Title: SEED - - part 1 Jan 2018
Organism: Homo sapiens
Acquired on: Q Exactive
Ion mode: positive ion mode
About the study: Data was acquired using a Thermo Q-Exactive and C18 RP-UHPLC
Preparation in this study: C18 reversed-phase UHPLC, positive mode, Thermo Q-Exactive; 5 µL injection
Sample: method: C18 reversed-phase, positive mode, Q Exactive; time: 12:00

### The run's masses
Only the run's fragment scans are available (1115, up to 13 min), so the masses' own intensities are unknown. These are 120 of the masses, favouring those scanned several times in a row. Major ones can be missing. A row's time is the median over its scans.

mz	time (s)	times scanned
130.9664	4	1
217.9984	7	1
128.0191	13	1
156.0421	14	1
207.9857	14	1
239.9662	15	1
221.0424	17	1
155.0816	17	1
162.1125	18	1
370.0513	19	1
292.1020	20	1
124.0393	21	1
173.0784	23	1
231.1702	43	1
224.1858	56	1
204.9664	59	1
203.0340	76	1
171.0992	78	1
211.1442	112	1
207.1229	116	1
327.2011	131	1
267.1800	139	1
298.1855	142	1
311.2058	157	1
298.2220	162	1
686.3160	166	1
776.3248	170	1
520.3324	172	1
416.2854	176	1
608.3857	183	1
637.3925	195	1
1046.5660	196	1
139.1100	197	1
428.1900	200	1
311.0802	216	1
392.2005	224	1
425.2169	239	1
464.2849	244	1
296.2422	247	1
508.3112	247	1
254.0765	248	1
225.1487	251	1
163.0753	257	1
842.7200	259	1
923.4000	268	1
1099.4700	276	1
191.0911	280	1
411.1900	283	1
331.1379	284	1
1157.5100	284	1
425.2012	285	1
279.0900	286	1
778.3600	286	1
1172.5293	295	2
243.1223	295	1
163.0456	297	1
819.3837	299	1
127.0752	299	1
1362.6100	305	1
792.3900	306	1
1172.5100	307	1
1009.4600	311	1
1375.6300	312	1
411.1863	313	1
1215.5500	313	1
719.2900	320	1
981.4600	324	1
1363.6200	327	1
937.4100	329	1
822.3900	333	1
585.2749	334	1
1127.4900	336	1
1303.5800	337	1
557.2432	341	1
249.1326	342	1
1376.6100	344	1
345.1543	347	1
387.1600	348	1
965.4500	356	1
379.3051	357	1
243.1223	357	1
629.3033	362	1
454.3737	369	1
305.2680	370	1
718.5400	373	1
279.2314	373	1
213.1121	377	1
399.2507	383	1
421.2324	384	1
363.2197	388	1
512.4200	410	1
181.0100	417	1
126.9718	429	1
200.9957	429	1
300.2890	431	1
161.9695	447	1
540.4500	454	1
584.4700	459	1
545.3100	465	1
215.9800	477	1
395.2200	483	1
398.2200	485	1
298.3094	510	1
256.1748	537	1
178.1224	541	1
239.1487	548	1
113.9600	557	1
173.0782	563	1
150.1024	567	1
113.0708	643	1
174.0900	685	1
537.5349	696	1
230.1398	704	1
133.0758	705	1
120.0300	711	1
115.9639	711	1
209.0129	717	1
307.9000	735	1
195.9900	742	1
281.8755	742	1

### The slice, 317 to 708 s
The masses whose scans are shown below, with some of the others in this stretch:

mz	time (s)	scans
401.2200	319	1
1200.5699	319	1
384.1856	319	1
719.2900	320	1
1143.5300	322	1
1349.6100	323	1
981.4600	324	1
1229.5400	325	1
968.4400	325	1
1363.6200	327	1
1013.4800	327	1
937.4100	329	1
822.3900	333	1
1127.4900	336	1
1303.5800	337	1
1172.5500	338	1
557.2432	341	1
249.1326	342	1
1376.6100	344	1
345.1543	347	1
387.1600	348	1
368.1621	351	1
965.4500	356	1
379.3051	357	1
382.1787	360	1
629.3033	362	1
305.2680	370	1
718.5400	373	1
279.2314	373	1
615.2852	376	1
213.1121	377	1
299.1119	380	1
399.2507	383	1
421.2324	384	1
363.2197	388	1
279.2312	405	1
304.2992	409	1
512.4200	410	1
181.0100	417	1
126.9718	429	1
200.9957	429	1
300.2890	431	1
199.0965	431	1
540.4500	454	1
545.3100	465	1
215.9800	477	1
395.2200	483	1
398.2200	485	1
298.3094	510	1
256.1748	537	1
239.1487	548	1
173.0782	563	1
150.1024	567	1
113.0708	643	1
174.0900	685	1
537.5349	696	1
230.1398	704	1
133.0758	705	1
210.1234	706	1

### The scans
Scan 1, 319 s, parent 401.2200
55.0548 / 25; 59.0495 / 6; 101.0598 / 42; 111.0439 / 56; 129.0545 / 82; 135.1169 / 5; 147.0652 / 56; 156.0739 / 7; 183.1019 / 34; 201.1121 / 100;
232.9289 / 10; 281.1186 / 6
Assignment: Possibly a dimer of the ion at 201.1121. Small ions: 129.0545 C6H9O3+, 111.0439 C6H7O2+, 101.0598 C5H9O2+, 59.0495 C3H7O+, 55.0548 C4H7+. Formula: undetermined. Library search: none.

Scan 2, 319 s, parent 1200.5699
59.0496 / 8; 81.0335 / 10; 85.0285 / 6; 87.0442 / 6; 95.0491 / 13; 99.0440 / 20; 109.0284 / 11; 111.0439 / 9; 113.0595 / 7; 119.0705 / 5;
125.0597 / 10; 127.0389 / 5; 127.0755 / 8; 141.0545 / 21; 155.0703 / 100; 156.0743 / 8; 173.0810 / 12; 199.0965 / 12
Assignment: Small ions: 155.0703 C8H11O3+, 141.0545 C7H9O3+, 127.0755 C7H11O2+, 125.0597 C7H9O2+, 113.0595 C6H9O2+, 111.0439 C6H7O2+, 109.0284 C6H5O2+, 99.0440 C5H7O2+, 95.0491 C6H7O+, 87.0442 C4H7O2+, 85.0285 C4H5O2+, 81.0335 C5H5O+, 59.0496 C3H7O+. Formula: undetermined. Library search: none.

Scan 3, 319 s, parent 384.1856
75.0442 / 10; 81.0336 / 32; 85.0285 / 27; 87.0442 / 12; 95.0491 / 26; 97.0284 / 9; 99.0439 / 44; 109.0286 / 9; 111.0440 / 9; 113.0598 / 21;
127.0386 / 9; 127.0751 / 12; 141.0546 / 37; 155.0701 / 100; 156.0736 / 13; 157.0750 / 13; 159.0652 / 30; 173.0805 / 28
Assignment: Ion C15H30NO10+, likely [M+NH4]+ of C15H26O10; structure open. Estimated probability 0.86.
Annotated peaks: 173.0805 C8H13O4+; 159.0652 C7H11O4+; 155.0701 C8H11O3+; 141.0546 C7H9O3+; 127.0751 C7H11O2+; 127.0386 C6H7O3+; 113.0598 C6H9O2+; 111.0440 C6H7O2+; 109.0286 C6H5O2+; 99.0439 C5H7O2+; 97.0284 C5H5O2+; 95.0491 C6H7O+; 87.0442 C4H7O2+; 85.0285 C4H5O2+; 81.0336 C5H5O+; 75.0442 C3H7O2+

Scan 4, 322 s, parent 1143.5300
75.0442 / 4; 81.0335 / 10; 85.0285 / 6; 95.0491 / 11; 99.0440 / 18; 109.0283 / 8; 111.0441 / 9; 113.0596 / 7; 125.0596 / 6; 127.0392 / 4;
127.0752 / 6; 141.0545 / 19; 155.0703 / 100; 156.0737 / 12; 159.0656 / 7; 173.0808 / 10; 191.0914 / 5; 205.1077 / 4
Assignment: Small ions: 155.0703 C8H11O3+, 141.0545 C7H9O3+, 125.0596 C7H9O2+, 113.0596 C6H9O2+, 111.0441 C6H7O2+, 109.0283 C6H5O2+, 99.0440 C5H7O2+, 95.0491 C6H7O+, 85.0285 C4H5O2+, 81.0335 C5H5O+. Formula: undetermined. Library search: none.

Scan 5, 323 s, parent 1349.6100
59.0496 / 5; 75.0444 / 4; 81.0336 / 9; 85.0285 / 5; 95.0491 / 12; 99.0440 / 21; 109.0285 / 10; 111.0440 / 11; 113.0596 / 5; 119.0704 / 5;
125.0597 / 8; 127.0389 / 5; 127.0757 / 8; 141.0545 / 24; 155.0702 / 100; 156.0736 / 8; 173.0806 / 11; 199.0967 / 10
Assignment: Small ions: 155.0702 C8H11O3+, 141.0545 C7H9O3+, 127.0757 C7H11O2+, 127.0389 C6H7O3+, 125.0597 C7H9O2+, 113.0596 C6H9O2+, 111.0440 C6H7O2+, 109.0285 C6H5O2+, 99.0440 C5H7O2+, 95.0491 C6H7O+, 85.0285 C4H5O2+, 81.0336 C5H5O+, 59.0496 C3H7O+. Formula: undetermined. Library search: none.

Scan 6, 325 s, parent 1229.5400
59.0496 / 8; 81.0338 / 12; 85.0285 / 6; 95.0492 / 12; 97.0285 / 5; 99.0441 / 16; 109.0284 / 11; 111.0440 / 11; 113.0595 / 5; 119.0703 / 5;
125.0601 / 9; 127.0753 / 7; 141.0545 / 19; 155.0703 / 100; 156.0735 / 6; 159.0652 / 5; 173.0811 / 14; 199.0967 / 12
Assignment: Small ions: 155.0703 C8H11O3+, 141.0545 C7H9O3+, 127.0753 C7H11O2+, 125.0601 C7H9O2+, 119.0703 C5H11O3+, 113.0595 C6H9O2+, 111.0440 C6H7O2+, 109.0284 C6H5O2+, 99.0441 C5H7O2+, 95.0492 C6H7O+, 85.0285 C4H5O2+, 81.0338 C5H5O+, 59.0496 C3H7O+. Formula: undetermined. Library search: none.

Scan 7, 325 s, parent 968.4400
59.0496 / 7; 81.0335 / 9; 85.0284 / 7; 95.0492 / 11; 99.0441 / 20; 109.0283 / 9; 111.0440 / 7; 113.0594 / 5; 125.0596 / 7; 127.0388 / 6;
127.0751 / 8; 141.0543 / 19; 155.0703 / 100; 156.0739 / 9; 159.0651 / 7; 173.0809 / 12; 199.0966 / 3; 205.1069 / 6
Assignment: Small ions: 155.0703 C8H11O3+, 127.0388 C6H7O3+, 125.0596 C7H9O2+, 111.0440 C6H7O2+, 109.0283 C6H5O2+, 99.0441 C5H7O2+, 95.0492 C6H7O+, 85.0284 C4H5O2+, 81.0335 C5H5O+, 59.0496 C3H7O+. Formula: undetermined. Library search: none.

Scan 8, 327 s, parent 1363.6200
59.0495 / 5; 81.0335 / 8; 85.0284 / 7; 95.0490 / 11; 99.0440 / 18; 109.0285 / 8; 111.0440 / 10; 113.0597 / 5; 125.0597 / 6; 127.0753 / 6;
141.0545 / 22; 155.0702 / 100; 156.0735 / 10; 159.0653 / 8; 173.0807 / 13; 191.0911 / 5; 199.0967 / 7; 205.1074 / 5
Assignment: Small ions: 155.0702 C8H11O3+, 141.0545 C7H9O3+, 127.0753 C7H11O2+, 125.0597 C7H9O2+, 113.0597 C6H9O2+, 111.0440 C6H7O2+, 109.0285 C6H5O2+, 99.0440 C5H7O2+, 95.0490 C6H7O+, 85.0284 C4H5O2+, 81.0335 C5H5O+. Formula: undetermined. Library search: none.

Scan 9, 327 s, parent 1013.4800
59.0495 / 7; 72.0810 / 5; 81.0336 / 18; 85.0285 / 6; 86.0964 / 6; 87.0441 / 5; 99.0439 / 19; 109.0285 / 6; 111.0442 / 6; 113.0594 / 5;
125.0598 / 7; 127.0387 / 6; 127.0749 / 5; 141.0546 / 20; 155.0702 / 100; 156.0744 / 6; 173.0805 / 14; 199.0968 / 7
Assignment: Small ions: 155.0702 C8H11O3+, 141.0546 C7H9O3+, 125.0598 C7H9O2+, 111.0442 C6H7O2+, 109.0285 C6H5O2+, 99.0439 C5H7O2+, 86.0964 C5H12N+, 85.0285 C4H5O2+, 81.0336 C5H5O+, 59.0495 C3H7O+. Formula: undetermined. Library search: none.

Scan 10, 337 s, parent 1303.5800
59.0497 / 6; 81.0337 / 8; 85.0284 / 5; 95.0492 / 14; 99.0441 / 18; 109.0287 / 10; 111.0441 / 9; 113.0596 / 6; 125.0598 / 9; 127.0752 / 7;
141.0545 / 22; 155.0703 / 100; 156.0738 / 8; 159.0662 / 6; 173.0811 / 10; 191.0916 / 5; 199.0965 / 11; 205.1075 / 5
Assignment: Small ions: 155.0703 C8H11O3+, 141.0545 C7H9O3+, 127.0752 C7H11O2+, 125.0598 C7H9O2+, 113.0596 C6H9O2+, 111.0441 C6H7O2+, 109.0287 C6H5O2+, 99.0441 C5H7O2+, 95.0492 C6H7O+, 81.0337 C5H5O+, 59.0497 C3H7O+. Formula: undetermined. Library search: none.

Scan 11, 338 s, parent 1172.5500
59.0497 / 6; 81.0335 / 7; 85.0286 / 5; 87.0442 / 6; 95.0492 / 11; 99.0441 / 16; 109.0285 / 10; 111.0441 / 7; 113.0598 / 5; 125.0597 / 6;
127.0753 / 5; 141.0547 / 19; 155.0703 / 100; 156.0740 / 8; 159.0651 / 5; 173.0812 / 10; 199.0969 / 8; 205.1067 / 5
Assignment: Small ions: 155.0703 C8H11O3+, 141.0547 C7H9O3+, 125.0597 C7H9O2+, 113.0598 C6H9O2+, 111.0441 C6H7O2+, 109.0285 C6H5O2+, 99.0441 C5H7O2+, 95.0492 C6H7O+, 87.0442 C4H7O2+, 85.0286 C4H5O2+, 81.0335 C5H5O+, 59.0497 C3H7O+. Formula: undetermined. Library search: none.

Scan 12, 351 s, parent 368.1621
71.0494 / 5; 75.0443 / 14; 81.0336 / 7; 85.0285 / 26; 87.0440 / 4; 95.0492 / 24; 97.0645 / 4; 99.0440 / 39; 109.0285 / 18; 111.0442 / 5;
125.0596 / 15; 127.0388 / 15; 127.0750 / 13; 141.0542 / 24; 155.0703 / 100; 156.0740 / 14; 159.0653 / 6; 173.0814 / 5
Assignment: Small ions: 159.0653 C7H11O4+, 155.0703 C8H11O3+, 127.0388 C6H7O3+, 125.0596 C7H9O2+, 109.0285 C6H5O2+, 99.0440 C5H7O2+, 95.0492 C6H7O+, 85.0285 C4H5O2+, 81.0336 C5H5O+, 75.0443 C3H7O2+, 71.0494 C4H7O+. Formula candidates: C18H27NO5P+ 0.11. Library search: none.

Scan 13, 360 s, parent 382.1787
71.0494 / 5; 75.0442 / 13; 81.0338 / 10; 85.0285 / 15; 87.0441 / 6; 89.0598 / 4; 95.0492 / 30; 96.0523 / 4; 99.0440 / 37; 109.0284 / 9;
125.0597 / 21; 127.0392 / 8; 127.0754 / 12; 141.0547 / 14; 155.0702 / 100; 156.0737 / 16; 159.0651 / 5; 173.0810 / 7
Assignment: The ion is C16H29O10+. The selected precursor is its M+1 isotope peak. Estimated probability 0.96.

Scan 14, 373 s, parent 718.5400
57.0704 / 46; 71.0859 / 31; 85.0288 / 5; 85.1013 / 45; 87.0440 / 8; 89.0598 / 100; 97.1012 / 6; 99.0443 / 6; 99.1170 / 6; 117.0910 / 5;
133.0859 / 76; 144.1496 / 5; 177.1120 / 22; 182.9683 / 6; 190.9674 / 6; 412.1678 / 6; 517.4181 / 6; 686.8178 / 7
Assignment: Small ions: 144.1496 C7H18N3+, 133.0859 C6H13O3+, 117.0910 C6H13O2+, 99.1170 C7H15+, 99.0443 C5H7O2+, 97.1012 C7H13+, 89.0598 C4H9O2+, 87.0440 C4H7O2+, 85.1013 C6H13+, 85.0288 C4H5O2+, 71.0859 C5H11+, 57.0704 C4H9+. Possible markers: 133.0859 (polyethylene glycol unit), 89.0598 (polyethylene glycol unit). Formula: undetermined. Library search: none.

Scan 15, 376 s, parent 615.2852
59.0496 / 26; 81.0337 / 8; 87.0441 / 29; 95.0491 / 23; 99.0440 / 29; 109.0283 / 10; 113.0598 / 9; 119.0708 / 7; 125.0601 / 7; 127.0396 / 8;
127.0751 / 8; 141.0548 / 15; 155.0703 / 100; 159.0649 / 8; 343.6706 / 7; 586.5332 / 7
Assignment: Formula candidates: C26H47O16+ 0.88. Top candidate: [M+H]+ of C26H46O16. Assuming C26H47O16+: assigned product ions: 159.0649 C7H11O4+, 155.0703 C8H11O3+, 141.0548 C7H9O3+, 127.0751 C7H11O2+, 127.0396 C6H7O3+, 125.0601 C7H9O2+, 119.0708 C5H11O3+, 113.0598 C6H9O2+, 109.0283 C6H5O2+, 99.0440 C5H7O2+, 95.0491 C6H7O+, 87.0441 C4H7O2+, 81.0337 C5H5O+, 59.0496 C3H7O+. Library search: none.

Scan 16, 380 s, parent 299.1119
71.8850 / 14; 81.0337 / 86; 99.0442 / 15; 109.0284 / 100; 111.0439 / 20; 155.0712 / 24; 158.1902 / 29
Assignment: Tentative composition C14H19O7+. Estimated probability 0.80.
Chance of each structure for C14H18O7 [M+H]+: CC=C(C)C(=O)OC1C=CC(=O)OC1COC(=O)C(C)O 20%; CCC(C)C(=O)OC1C2OC(=O)C3C2OC1C3C(=O)OC 8%; CCC(=O)OC1C(=O)C=CC(OC(C)=O)C1OC(=O)CC 7%; not listed 65%
Annotated peaks: 155.0712 C8H11O3+; 111.0439 C6H7O2+; 109.0284 C6H5O2+; 99.0442 C5H7O2+; 81.0337 C5H5O+

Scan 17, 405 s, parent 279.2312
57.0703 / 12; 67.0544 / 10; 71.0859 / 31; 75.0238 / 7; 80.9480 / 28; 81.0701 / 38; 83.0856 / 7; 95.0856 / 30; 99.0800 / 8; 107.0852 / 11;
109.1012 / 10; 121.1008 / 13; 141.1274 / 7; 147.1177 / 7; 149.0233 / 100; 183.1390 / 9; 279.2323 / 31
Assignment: The ion is C18H31O2+. Estimated probability 1.00.
Annotated peaks: 279.2323 C18H31O2+ precursor; 147.1177 C11H15+; 141.1274 C9H17O+; 121.1008 C9H13+; 109.1012 C8H13+; 107.0852 C8H11+; 99.0800 C6H11O+; 95.0856 C7H11+; 83.0856 C6H11+; 81.0701 C6H9+; 71.0859 C5H11+; 67.0544 C5H7+; 57.0703 C4H9+

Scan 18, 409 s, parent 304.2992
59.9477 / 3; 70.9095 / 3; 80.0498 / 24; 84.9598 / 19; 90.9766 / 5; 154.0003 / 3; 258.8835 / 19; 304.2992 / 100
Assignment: Tentative composition C21H38N+. This scan alone may not settle the call.

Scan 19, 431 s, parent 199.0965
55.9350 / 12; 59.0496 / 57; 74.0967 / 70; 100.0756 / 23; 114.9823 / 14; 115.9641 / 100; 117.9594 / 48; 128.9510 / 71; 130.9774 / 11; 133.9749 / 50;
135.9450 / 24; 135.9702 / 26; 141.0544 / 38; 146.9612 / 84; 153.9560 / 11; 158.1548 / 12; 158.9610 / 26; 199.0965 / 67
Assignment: Tentative composition C10H15O4+. The call may need more than this one scan. Some main peaks are unassigned, so the spectrum may be mixed.

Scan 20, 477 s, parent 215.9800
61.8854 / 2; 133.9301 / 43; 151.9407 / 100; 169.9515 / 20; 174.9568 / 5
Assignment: Likely inorganic or metal-containing ion. Estimated probability 0.80.

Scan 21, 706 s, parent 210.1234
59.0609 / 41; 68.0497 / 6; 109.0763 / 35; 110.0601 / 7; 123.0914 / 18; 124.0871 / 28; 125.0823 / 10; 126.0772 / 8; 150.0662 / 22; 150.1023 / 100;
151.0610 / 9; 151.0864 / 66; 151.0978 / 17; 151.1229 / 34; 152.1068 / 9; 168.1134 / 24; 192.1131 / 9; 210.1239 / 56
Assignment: Ion C10H16N3O2+, likely [M+H]+ of C10H15N3O2; structure open. Estimated probability 0.75.
Annotated peaks: 210.1239 C10H16N3O2+ precursor; 192.1131 C10H14N3O+ loss of H2O; 168.1134 C8H14N3O+ loss of C2H2O; 152.1068 C9H14NO+ loss of CH2N2O; 151.1229 C9H15N2+ loss of CHNO2; 151.0864 C8H11N2O+ loss of C2H5NO; 150.1023 C8H12N3+ loss of C2H4O2; 150.0662 C7H8N3O+ loss of C3H8O; 124.0871 C6H10N3+ loss of C4H6O2; 123.0914 C7H11N2+ loss of C3H5NO2; 110.0601 C6H8NO+; 109.0763 C6H9N2+; 68.0497 C4H6N+; 59.0609 C2H7N2+

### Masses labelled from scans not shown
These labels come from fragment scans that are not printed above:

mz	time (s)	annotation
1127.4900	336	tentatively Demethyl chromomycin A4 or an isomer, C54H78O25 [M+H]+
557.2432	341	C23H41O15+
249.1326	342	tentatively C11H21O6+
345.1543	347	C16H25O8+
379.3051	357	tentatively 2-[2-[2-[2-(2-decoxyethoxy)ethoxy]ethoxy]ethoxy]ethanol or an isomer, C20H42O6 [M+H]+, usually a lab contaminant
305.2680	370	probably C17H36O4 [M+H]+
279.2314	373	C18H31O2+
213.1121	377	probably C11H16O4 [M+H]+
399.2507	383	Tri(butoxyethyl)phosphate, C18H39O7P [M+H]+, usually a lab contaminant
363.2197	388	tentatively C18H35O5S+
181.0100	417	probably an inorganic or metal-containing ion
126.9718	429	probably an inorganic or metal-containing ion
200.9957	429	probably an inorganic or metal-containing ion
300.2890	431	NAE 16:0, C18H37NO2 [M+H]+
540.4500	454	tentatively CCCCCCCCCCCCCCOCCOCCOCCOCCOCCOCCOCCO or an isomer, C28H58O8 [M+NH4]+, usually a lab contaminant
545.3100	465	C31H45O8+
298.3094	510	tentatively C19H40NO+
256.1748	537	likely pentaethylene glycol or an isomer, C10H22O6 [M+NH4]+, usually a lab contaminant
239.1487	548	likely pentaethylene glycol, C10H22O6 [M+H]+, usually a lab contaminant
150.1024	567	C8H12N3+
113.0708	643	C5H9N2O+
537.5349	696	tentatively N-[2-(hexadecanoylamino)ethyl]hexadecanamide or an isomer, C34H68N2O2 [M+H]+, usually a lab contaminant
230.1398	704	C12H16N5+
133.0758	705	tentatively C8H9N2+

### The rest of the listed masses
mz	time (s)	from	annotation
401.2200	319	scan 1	no label
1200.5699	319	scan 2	no label
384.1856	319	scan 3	probably C15H26O10 [M+NH4]+
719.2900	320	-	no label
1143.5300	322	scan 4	no label
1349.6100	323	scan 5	no label
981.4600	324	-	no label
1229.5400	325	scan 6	no label
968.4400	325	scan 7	no label
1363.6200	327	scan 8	no label
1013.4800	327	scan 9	no label
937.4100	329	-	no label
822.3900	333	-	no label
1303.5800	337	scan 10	no label
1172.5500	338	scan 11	no label
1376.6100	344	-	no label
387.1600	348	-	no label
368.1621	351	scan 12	no label
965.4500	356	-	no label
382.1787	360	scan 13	perhaps an isotope peak of C16H29O10+
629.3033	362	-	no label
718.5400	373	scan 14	no label
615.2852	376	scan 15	no label
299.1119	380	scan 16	tentatively C14H19O7+
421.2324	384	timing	probably [M+Na]+ of the molecule that gives 399.2507 (Tri(butoxyethyl)phosphate), usually a lab contaminant
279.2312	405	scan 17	C18H31O2+
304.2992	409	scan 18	tentatively C21H38N+
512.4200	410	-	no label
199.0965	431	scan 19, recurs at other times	tentatively C10H15O4+ (the spectrum may be mixed) (perhaps background, or a peak's tail)
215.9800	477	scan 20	probably an inorganic or metal-containing ion
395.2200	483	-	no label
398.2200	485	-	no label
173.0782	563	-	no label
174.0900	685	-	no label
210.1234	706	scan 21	probably C10H15N3O2 [M+H]+

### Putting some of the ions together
- At 383 s, 2 masses probably come from one molecule, Tri(butoxyethyl)phosphate (C18H39O7P), usually a lab contaminant: 399.2507 [M+H]+ and 421.2324 [M+Na]+.